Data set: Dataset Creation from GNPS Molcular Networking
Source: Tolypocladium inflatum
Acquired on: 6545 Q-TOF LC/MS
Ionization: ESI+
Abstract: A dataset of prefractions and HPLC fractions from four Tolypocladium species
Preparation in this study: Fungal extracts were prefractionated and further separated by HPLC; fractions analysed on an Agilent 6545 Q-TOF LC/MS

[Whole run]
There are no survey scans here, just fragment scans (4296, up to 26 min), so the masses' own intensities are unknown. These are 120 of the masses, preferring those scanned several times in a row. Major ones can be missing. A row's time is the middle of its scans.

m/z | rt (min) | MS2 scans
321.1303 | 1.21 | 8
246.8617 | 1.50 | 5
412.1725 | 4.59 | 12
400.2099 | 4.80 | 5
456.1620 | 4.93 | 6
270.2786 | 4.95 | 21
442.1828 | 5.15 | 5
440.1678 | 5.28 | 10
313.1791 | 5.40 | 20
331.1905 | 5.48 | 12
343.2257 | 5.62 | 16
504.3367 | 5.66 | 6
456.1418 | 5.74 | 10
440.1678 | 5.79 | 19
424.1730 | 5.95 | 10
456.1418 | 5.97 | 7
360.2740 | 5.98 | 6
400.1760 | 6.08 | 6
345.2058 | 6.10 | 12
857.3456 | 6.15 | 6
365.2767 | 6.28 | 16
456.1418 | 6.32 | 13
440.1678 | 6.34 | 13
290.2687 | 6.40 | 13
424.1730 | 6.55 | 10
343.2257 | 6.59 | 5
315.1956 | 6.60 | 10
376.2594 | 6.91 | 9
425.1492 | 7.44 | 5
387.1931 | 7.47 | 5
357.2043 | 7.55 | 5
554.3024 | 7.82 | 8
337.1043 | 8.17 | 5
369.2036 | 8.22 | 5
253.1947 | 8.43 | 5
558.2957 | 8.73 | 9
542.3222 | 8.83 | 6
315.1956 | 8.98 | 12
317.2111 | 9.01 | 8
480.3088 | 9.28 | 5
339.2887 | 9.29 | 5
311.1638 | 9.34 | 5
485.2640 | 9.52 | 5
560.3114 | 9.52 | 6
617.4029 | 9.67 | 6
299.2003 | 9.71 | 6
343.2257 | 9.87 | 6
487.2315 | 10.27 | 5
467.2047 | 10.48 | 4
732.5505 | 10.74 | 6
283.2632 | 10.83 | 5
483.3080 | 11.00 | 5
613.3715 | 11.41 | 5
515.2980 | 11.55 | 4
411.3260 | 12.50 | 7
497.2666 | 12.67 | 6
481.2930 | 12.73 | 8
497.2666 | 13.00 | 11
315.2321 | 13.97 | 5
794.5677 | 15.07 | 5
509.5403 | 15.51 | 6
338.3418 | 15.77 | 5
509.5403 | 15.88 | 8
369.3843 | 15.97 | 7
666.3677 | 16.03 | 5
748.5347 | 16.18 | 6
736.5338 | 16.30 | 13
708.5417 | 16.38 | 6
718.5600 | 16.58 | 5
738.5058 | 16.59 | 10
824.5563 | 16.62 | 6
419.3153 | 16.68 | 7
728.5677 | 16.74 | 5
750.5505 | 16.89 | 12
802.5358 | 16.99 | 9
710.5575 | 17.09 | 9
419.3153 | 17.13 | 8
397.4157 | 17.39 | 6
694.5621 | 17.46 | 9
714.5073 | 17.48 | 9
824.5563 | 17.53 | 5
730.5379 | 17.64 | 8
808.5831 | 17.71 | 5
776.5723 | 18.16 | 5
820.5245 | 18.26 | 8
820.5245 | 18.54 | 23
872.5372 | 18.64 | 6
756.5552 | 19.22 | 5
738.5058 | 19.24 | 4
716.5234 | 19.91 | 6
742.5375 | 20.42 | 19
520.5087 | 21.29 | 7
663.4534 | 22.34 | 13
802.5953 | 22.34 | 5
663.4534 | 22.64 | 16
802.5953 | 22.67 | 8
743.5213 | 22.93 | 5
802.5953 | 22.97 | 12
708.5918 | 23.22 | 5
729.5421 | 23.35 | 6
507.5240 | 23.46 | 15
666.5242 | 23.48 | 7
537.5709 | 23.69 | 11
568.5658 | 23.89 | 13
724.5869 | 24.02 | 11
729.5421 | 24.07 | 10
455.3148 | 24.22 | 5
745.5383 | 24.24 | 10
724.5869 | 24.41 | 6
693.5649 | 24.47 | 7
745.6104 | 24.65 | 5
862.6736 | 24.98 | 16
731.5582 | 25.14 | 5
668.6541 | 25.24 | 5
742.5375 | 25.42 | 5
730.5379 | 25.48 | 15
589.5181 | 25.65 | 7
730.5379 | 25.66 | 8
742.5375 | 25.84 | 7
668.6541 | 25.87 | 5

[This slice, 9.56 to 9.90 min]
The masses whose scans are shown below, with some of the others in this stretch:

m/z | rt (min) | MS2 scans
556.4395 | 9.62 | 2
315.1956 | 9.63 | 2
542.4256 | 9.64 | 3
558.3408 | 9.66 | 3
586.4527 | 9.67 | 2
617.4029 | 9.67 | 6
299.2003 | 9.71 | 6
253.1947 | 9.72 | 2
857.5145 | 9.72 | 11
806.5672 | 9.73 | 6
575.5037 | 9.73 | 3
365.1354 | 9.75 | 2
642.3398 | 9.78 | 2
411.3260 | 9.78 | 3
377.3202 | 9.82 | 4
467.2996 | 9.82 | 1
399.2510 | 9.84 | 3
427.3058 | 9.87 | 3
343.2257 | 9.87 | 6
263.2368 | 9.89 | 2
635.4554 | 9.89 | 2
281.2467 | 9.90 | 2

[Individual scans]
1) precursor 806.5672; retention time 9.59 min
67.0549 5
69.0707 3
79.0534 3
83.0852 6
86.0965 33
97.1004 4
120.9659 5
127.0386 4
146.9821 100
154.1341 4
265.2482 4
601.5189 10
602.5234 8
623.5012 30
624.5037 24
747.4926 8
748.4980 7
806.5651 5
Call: C44H82NNaO8P+; most likely C44H82NO8P as [M+Na]+. No structure assigned. Class: Glycerophospholipids.

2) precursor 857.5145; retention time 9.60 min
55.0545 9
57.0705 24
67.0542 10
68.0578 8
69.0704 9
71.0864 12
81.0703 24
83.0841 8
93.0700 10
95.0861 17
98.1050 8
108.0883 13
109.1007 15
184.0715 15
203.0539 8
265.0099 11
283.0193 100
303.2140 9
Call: Tentative composition C43H79NaO13P+.

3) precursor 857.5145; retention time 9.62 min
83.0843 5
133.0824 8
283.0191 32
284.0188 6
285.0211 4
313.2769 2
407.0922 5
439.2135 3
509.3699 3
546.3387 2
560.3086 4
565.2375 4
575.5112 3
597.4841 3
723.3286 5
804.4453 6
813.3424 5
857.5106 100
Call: Likely the lipid PI 34:2 (C43H79O13P, [M+Na]+).

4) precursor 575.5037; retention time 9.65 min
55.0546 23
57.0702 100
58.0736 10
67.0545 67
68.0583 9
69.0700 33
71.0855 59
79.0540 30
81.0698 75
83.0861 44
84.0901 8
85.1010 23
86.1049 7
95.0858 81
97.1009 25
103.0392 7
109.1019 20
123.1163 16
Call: C37H67O4+; most likely C37H68O5 as [M+H-H2O]+. No structure assigned. Class: Glycerolipids.

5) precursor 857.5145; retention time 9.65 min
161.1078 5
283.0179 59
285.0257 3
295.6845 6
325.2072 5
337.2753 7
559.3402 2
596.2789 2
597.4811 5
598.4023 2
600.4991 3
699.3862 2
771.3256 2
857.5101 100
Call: Tentative composition C43H79NaO13P+.

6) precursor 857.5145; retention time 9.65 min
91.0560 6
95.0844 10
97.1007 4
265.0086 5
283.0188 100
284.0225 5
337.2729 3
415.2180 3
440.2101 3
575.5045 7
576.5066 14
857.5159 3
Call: C43H79NaO13P+; most likely C43H79O13P as [M+Na]+. No structure assigned. Class: Glycerophospholipids.

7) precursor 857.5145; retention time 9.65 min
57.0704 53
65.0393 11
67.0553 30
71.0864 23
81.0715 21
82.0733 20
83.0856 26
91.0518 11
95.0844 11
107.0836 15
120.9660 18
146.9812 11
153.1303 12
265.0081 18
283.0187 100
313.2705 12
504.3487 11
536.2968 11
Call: Tentative composition C43H79NaO13P+. Class: Glycerophospholipids.

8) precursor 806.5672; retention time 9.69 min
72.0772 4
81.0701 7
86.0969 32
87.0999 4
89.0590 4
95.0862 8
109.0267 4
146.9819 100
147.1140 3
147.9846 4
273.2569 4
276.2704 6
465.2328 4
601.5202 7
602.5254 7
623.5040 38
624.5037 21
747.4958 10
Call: C44H82NNaO8P+; most likely C44H82NO8P as [M+Na]+. No structure assigned. Class: Glycerophospholipids.

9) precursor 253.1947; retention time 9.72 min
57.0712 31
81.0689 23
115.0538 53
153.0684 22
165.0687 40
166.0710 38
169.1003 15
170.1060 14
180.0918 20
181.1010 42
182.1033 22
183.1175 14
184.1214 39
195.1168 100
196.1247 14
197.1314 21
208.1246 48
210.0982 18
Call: Precursor loses C4H8 to 197.1314. Tentative composition C19H25+.

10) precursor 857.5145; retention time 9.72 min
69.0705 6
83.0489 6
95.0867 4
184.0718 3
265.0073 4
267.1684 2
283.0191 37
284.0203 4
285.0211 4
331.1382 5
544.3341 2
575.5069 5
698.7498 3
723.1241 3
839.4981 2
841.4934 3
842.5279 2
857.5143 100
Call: C43H79NaO13P+; most likely C43H79O13P as [M+Na]+. No structure assigned.

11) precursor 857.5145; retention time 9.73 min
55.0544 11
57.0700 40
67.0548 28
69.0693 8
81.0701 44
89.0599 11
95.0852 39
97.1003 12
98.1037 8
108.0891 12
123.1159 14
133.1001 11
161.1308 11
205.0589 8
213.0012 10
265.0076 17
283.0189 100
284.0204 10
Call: Tentative composition C43H79NaO13P+.

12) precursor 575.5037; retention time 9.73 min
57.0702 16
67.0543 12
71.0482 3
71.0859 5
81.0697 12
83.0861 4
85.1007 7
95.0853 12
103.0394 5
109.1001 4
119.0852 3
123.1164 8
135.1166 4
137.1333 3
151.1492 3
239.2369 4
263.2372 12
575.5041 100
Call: C37H67O4+; most likely C37H68O5 as [M+H-H2O]+. No structure assigned. Class: Glycerolipids.

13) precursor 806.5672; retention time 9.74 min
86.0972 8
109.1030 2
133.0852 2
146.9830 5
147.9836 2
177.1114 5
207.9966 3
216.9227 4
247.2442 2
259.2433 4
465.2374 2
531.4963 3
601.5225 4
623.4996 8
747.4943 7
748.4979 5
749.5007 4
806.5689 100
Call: Precursor loses C3H9N to 747.4943. Likely the lipid PC O-36:4;O (C44H82NO8P, [M+Na]+).

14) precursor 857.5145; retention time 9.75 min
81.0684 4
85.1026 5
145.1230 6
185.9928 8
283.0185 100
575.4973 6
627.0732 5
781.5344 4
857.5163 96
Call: C43H79NaO13P+; most likely C43H79O13P as [M+Na]+. No structure assigned. Class: Glycerophospholipids.

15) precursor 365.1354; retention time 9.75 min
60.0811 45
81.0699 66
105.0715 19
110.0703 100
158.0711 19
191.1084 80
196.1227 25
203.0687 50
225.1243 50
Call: Low-mass fragments fit 158.0711 C9H8N3+, 81.0699 C6H9+, 60.0811 C3H10N+.

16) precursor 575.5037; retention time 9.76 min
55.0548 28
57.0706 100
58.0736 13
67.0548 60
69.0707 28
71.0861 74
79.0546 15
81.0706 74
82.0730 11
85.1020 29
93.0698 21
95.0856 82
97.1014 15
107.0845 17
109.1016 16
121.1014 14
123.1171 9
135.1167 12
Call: C37H67O4+; most likely C37H68O5 as [M+H-H2O]+. No structure assigned. Class: Glycerolipids.

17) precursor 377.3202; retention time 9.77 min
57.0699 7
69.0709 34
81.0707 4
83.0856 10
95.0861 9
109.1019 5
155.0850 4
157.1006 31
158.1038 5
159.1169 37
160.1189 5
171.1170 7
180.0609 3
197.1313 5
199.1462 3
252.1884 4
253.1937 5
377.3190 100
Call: Composition C28H41+; not identified further.
Candidates for C28H44O2 [M+H-2H2O]+, with the chance of each: CC1=C(C=CC2=CCCC3(C)C2CCC3C(C)C=CC(C)C(C)C)CC(O)CC1O: 0.06 | CC(C)C(C)C=CC(C)C1CCC2C3=C(CCC21C)C1(C)CCC(O)CC1(O)C=C3 (in silico): 0.05 | not listed: 0.89

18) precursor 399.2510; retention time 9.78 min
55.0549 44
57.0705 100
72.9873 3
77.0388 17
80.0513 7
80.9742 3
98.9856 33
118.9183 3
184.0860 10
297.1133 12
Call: [M+H]+ of C18H39O7P; best candidate, uncertain: Tri(butoxyethyl)phosphate, CCCCOCCOP(=O)(OCCOCCCC)OCCOCCCC.
Candidates for C18H39O7P [M+H]+, with the chance of each: Tri(butoxyethyl)phosphate, CCCCOCCOP(=O)(OCCOCCCC)OCCOCCCC: 0.51 | tris[2-(2-methylpropoxy)ethyl] phosphate, CC(C)COCCOP(=O)(OCCOCC(C)C)OCCOCC(C)C: 0.22 | tris(2-butan-2-yloxyethyl) phosphate, CCC(C)OCCOP(=O)(OCCOC(C)CC)OCCOC(C)CC: 0.03 | not listed: 0.24

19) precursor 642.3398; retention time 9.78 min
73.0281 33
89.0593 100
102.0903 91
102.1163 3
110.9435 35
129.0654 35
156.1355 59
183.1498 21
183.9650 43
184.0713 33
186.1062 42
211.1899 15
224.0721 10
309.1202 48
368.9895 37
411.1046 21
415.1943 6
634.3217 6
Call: Low-mass fragments fit 129.0654 C5H9N2O2+, 89.0593 C4H9O2+, 73.0281 C3H5O2+.

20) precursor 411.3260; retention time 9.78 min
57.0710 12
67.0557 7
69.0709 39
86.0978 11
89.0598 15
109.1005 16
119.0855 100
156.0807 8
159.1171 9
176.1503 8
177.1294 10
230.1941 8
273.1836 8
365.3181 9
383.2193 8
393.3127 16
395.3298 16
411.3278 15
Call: Low-mass fragments fit 159.1171 C12H15+, 156.0807 C11H10N+, 119.0855 C9H11+, 89.0598 C4H9O2+.

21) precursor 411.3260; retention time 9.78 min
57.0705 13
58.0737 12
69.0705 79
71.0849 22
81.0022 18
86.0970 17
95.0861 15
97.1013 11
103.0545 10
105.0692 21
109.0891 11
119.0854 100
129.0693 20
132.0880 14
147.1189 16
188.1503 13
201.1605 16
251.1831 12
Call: Low-mass fragments fit 119.0854 C9H11+, 103.0545 C8H7+, 97.1013 C7H13+, 95.0861 C7H11+, 86.0970 C5H12N+.

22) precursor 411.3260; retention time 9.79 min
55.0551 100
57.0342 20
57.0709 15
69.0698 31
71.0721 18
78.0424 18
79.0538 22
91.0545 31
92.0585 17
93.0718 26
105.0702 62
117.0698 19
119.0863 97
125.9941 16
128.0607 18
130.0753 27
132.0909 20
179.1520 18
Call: Composition C28H43O2+; not identified further.
Candidates for C28H42O2 [M+H]+, with the chance of each: 2,6-ditert-butyl-4-(3,5-ditert-butyl-4-hydroxyphenyl)phenol, CC(C)(C)c1cc(-c2cc(C(C)(C)C)c(O)c(C(C)(C)C)c2)cc(C(C)(C)C)c1O: 0.14 | not listed: 0.86

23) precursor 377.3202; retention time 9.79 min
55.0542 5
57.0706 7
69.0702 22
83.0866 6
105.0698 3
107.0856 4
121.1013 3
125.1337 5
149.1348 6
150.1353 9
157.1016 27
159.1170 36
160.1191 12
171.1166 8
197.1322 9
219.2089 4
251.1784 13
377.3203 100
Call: Composition C28H41+; not identified further.
Candidates for C28H44O2 [M+H-2H2O]+, with the chance of each: CC1=C(C=CC2=CCCC3(C)C2CCC3C(C)C=CC(C)C(C)C)CC(O)CC1O: 0.06 | CC(C)C(C)C=CC(C)C1CCC2C3=C(CCC21C)C1(C)CCC(O)CC1(O)C=C3 (in silico): 0.05 | not listed: 0.89

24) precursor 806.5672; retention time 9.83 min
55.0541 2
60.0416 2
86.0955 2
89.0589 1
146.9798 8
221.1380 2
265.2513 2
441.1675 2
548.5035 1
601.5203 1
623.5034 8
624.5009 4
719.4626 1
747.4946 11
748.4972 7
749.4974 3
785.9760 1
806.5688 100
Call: Precursor loses C3H9N to 747.4946. Tentative composition C44H82NNaO8P+. Class: Glycerophospholipids.

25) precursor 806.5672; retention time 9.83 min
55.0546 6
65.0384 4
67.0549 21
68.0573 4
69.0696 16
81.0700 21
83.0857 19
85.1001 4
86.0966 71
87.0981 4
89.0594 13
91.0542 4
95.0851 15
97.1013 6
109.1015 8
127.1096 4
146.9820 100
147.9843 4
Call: C44H82NNaO8P+; most likely C44H82NO8P as [M+Na]+. No structure assigned. Class: Glycerophospholipids.

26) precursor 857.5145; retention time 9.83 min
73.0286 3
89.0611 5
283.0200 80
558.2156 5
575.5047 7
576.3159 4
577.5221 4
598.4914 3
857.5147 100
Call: Tentative composition C43H79NaO13P+.

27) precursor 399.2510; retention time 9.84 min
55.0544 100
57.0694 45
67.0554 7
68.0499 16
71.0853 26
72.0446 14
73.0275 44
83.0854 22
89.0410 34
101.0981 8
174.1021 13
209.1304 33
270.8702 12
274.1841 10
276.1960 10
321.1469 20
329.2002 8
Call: Likely Tri(butoxyethyl)phosphate, CCCCOCCOP(=O)(OCCOCCCC)OCCOCCCC (C18H39O7P, [M+H]+).
Candidates for C18H39O7P [M+H]+, with the chance of each: Tri(butoxyethyl)phosphate, CCCCOCCOP(=O)(OCCOCCCC)OCCOCCCC: 0.78 | not listed: 0.22

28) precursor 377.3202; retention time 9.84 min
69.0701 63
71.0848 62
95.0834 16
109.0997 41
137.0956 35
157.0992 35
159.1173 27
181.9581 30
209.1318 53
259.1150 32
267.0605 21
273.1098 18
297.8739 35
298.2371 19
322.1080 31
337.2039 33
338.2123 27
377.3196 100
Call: Composition C28H41+; not identified further. This scan alone may not settle the call.

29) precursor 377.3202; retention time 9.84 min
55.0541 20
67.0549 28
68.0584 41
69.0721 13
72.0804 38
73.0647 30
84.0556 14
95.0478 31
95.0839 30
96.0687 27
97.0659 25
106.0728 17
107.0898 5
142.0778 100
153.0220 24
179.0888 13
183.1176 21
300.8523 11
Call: Composition C28H41+; not identified further. This scan alone may not settle the call. Some main peaks are unassigned, so the spectrum may be mixed.

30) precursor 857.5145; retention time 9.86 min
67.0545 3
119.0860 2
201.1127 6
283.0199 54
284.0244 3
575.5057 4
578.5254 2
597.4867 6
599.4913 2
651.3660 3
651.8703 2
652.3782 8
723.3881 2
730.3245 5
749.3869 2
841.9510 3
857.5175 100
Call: C43H79NaO13P+; most likely C43H79O13P as [M+Na]+. No structure assigned. Class: Glycerophospholipids.

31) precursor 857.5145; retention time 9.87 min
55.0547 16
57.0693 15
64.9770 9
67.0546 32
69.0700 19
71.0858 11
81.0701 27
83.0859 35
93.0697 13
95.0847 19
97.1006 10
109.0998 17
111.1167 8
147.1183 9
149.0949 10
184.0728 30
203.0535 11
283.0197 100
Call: Tentatively the lipid PI 34:2 (C43H79O13P, [M+Na]+).

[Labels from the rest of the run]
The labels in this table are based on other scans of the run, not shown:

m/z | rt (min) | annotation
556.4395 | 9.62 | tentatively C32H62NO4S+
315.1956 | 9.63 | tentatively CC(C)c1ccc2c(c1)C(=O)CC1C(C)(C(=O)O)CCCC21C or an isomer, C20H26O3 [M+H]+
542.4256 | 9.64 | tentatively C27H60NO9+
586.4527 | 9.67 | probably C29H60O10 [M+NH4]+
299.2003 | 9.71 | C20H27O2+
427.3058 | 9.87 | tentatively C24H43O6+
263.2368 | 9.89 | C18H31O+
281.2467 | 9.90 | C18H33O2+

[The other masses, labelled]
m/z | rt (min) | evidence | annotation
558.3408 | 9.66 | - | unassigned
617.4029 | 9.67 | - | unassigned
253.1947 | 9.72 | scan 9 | tentatively C19H25+
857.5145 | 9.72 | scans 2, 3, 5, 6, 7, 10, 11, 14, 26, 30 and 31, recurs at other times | likely PI 34:2, C43H79O13P [M+Na]+ (perhaps background, or a peak's tail)
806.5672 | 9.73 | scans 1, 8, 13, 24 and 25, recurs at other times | likely PC O-36:4;O, C44H82NO8P [M+Na]+ (perhaps background, or a peak's tail)
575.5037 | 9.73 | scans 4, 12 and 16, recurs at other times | probably C37H68O5 [M+H-H2O]+ (perhaps background, or a peak's tail)
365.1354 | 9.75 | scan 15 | unassigned
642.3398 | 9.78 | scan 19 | unassigned
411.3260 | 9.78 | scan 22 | C28H43O2+
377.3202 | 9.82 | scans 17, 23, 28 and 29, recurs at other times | C28H41+ (perhaps background, or a peak's tail)
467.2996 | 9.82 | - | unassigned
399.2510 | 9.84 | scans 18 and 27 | likely Tri(butoxyethyl)phosphate, C18H39O7P [M+H]+, usually a lab contaminant
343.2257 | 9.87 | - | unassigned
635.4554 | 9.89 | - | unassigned